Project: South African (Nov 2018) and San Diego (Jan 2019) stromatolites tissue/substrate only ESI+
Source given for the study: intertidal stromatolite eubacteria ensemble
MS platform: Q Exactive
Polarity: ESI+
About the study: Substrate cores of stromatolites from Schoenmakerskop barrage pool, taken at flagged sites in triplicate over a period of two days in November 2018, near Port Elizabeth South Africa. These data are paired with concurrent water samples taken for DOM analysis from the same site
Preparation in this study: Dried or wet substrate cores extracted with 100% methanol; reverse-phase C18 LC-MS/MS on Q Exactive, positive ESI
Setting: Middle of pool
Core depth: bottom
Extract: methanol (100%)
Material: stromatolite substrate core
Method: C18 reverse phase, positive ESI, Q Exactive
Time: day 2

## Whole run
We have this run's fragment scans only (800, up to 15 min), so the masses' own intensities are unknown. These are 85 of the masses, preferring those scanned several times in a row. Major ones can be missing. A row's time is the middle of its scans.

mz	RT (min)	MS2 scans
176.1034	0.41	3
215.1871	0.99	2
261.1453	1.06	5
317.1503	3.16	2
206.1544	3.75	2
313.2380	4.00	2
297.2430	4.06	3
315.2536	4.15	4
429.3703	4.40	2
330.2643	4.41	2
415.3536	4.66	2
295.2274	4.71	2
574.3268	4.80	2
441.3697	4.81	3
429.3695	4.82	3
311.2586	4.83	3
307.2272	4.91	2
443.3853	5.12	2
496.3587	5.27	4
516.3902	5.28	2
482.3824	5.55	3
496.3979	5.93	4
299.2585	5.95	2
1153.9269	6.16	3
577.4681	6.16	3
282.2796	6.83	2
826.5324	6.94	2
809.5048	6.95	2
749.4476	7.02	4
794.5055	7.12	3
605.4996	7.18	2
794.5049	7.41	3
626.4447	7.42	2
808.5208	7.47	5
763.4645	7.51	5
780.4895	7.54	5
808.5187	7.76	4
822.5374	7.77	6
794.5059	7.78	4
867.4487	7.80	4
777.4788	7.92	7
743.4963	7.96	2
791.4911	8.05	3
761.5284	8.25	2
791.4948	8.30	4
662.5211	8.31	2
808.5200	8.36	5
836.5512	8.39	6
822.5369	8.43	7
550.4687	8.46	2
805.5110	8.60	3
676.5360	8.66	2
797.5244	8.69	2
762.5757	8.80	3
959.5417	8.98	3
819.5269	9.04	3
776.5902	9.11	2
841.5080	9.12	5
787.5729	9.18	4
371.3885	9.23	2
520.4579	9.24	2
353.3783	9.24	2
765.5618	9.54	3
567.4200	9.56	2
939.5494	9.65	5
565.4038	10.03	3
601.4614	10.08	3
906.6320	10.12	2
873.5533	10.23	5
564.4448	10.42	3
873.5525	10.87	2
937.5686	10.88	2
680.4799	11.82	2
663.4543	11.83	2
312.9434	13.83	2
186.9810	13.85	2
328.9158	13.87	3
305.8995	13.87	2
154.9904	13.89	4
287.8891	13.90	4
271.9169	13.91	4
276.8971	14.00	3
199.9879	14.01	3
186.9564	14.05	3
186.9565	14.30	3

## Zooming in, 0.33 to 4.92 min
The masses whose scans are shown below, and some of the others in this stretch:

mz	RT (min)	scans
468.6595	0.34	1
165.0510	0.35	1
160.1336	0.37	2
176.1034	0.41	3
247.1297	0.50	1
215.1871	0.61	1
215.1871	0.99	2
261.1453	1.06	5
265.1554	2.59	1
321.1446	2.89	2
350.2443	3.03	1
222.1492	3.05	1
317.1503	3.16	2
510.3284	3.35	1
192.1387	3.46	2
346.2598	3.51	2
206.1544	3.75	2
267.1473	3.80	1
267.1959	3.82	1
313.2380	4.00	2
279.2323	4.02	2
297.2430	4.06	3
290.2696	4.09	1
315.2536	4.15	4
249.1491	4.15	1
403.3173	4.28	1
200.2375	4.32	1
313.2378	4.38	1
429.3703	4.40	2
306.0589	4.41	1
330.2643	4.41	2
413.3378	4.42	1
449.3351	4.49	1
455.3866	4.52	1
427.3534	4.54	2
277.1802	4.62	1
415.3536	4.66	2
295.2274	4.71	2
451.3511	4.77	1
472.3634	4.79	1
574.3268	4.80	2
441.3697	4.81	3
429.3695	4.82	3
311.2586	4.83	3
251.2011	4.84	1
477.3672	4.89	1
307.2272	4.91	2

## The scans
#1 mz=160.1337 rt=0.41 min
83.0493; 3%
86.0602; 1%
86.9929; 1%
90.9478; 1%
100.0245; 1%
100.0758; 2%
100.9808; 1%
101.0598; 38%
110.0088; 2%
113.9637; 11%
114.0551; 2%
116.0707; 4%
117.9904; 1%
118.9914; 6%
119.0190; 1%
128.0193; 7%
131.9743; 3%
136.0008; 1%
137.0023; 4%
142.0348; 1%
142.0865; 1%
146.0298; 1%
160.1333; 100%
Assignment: The ion is C8H18NO2+. Confidence 0.99.

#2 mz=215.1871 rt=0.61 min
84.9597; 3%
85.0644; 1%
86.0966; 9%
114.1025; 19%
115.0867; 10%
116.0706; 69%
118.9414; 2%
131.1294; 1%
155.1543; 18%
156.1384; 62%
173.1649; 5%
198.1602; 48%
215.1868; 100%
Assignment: Losses from the precursor: NH3 to 198.1602. Likely formula C10H22N4O ([M+H]+, ion C10H23N4O+). Confidence 0.94.
Possible structures for C10H22N4O [M+H]+ (probability):
  0.10 CC(C)CC(=O)NCCCCNC(=N)N (in silico)
  0.03 N-[4-(diaminomethylideneamino)butyl]pentanamide, CCCCC(=O)NCCCCNC(=N)N (in silico)
  0.87 something else

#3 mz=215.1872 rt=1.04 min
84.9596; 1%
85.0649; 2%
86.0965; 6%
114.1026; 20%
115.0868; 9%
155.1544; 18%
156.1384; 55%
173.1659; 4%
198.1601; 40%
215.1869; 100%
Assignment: Likely formula C10H22N4O ([M+H]+, ion C10H23N4O+). Confidence 0.99.
Possible structures for C10H22N4O [M+H]+ (probability):
  0.10 CC(C)CC(=O)NCCCCNC(=N)N (in silico)
  0.03 N-[4-(diaminomethylideneamino)butyl]pentanamide, CCCCC(=O)NCCCCNC(=N)N (in silico)
  0.87 something else

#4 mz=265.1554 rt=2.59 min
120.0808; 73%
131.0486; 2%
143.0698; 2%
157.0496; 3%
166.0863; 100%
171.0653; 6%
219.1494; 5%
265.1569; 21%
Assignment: Likely formula C14H20N2O3 ([M+H]+, ion C14H21N2O3+). Confidence 0.97. Class: Carboxylic acids and derivatives.

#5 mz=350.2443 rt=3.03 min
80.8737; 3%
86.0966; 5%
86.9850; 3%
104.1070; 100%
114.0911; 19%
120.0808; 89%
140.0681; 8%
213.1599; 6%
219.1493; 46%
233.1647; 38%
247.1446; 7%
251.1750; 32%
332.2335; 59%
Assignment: Likely formula C19H31N3O3 ([M+H]+, ion C19H32N3O3+). Confidence 0.99.
Possible structures for C19H31N3O3 [M+H]+ (probability):
  0.12 CC(C)C(CO)NC(=O)C(Cc1ccccc1)NC(=O)C(N)C(C)C (in silico)
  0.88 something else

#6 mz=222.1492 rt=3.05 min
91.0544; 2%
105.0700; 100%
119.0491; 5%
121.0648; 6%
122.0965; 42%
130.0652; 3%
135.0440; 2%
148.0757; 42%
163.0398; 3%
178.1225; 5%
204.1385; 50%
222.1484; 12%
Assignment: The ion is C13H20NO2+. Confidence 1.00. Class: Fatty Acyls.

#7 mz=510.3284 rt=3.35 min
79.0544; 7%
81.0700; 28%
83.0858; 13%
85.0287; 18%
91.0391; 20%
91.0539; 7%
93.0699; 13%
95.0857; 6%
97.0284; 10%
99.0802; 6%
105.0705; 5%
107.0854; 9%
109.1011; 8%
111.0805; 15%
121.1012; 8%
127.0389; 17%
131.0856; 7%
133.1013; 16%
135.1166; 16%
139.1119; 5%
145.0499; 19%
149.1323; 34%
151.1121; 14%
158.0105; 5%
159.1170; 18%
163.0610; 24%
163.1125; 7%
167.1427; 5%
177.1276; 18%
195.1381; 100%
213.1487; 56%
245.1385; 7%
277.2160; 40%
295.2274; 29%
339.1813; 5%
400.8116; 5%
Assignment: Likely formula C24H44O10 ([M+NH4]+, ion C24H48NO10+). Confidence 0.95. Class: Fatty Acyls.

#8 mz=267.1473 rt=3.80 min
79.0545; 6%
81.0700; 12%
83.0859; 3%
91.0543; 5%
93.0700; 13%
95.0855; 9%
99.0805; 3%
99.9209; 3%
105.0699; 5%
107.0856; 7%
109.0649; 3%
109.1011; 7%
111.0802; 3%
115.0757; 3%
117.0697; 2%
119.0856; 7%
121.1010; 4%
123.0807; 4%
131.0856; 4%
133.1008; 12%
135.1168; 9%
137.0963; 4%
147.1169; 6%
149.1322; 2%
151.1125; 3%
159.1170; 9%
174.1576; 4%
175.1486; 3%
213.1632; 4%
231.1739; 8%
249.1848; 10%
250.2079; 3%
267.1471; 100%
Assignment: Fragments with one fitting formula: 159.1170 C12H15+, 133.1008 C10H13+, 95.0855 C7H11+, 93.0700 C7H9+, 81.0700 C6H9+.

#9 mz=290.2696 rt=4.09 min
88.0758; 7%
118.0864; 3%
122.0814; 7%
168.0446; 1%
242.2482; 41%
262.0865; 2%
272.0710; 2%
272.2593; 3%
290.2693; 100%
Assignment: Likely formula C16H35NO3 ([M+H]+, ion C16H36NO3+). Confidence 0.79. Class: Organonitrogen compounds.
Possible structures for C16H35NO3 [M+H]+ (probability):
  0.46 N,N-bis(2-hydroxyethyl)dodecan-1-amine oxide, CCCCCCCCCCCC[N+]([O-])(CCO)CCO
  0.54 something else

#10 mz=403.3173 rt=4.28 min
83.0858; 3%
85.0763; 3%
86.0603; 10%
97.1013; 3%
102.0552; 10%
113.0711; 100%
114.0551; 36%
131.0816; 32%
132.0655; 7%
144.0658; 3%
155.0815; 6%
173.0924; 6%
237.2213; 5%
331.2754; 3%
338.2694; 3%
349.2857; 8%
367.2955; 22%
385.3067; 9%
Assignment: Likely formula C21H42N2O5 ([M+H]+, ion C21H43N2O5+). Confidence 0.98. Class: Carboxylic acids and derivatives.

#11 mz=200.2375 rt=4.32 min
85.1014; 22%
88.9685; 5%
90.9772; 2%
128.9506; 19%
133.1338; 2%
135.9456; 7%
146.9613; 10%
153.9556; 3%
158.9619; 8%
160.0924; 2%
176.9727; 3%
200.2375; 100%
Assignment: The ion is C13H30N+. This scan alone may not settle the call.

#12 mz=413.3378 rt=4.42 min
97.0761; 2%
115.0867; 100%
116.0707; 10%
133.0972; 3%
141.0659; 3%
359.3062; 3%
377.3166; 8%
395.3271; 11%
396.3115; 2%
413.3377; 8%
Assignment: Likely formula C23H44N2O4 ([M+H]+, ion C23H45N2O4+). Confidence 0.94. Class: Carboxylic acids and derivatives.

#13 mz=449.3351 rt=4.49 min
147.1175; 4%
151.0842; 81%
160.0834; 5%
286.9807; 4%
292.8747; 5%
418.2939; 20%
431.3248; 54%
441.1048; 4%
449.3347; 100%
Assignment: Losses from the precursor: H2O to 431.3248, CH5N to 418.2939. Ion formula probably C24H46N2NaO4+. Confidence 0.71.
Possible structures for C24H46N2O4 [M+Na]+ (probability):
  0.11 NCCCCC(NCCCCCCCCC=CCCCCCCCC(=O)O)C(=O)O
  0.89 something else

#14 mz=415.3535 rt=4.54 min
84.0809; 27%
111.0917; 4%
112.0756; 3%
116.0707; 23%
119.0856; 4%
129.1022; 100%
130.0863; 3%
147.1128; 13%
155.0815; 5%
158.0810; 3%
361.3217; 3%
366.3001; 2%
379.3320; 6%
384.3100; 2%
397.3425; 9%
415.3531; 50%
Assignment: Likely formula C23H46N2O4 ([M+H]+, ion C23H47N2O4+). Confidence 0.95. Class: Carboxylic acids and derivatives.

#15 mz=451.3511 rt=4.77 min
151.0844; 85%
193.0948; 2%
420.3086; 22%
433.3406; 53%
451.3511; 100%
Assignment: The ion is C24H48N2NaO4+. Confidence 0.99.

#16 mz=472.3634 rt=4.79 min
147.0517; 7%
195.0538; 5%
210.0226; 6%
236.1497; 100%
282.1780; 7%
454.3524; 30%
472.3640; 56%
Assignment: Losses from the precursor: H2O to 454.3524. Ion formula probably C26H50NO6+. Confidence 0.78.

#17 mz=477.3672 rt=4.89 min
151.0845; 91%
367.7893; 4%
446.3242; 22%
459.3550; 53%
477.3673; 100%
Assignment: Losses from the precursor: H2O to 459.3550, CH5N to 446.3242. Ion formula probably C26H50N2NaO4+. Confidence 0.89.

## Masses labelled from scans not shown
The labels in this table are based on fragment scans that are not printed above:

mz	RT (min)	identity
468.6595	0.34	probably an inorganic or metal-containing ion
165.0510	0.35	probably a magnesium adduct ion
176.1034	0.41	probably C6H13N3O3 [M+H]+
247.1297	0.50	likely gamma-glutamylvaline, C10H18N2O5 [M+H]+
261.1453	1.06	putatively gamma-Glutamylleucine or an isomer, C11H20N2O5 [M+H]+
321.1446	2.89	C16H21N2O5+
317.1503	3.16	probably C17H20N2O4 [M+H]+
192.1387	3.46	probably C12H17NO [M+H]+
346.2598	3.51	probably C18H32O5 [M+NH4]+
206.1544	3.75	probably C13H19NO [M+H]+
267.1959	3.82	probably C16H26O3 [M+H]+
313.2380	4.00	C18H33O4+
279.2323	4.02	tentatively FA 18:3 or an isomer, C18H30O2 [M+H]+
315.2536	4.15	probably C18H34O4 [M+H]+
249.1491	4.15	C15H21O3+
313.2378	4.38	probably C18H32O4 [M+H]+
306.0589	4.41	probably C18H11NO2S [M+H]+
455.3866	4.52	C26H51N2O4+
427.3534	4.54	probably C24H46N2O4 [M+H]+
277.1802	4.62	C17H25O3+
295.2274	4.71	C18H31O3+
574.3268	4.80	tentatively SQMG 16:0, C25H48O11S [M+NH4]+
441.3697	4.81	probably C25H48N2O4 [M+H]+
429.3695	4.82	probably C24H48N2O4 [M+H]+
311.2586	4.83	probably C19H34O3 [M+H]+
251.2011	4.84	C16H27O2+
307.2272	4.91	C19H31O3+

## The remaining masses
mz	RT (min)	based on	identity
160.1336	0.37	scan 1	C8H18NO2+
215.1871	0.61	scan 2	probably C10H22N4O [M+H]+
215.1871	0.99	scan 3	probably C10H22N4O [M+H]+
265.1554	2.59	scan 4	probably C14H20N2O3 [M+H]+
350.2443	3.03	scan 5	probably C19H31N3O3 [M+H]+
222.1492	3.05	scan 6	C13H20NO2+
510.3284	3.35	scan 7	probably C24H44O10 [M+NH4]+
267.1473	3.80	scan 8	unknown
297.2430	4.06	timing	probably [M+H-H2O]+ of the molecule that gives 315.2536 (C18H34O4)
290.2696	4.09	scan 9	probably C16H35NO3 [M+H]+
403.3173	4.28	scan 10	probably C21H42N2O5 [M+H]+
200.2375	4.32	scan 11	probably C13H30N+
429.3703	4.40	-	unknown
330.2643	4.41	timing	probably [M+NH4]+ of the molecule that gives 313.2378 (C18H32O4)
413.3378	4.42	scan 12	probably C23H44N2O4 [M+H]+
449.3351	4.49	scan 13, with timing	probably [M+Na]+ of the molecule that gives 427.3534 (C24H46N2O4)
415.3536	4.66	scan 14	probably C23H46N2O4 [M+H]+
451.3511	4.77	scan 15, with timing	probably [M+Na]+ of the molecule that gives 429.3695 (C24H48N2O4)
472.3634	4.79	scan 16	tentatively C26H50NO6+
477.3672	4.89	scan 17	tentatively C26H50N2NaO4+

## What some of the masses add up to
- At 4.15 min, 2 masses probably come from one molecule, C18H34O4: 315.2536 [M+H]+ and 297.2430 [M+H-H2O]+.
- At 4.38 min, 2 masses probably come from one molecule, C18H32O4: 313.2378 [M+H]+ and 330.2643 [M+NH4]+.
- At 4.54 min, 2 masses probably come from one molecule, C24H46N2O4: 427.3534 [M+H]+ and 449.3351 [M+Na]+.
- At 4.82 min, 2 masses probably come from one molecule, C24H48N2O4: 429.3695 [M+H]+ and 451.3511 [M+Na]+.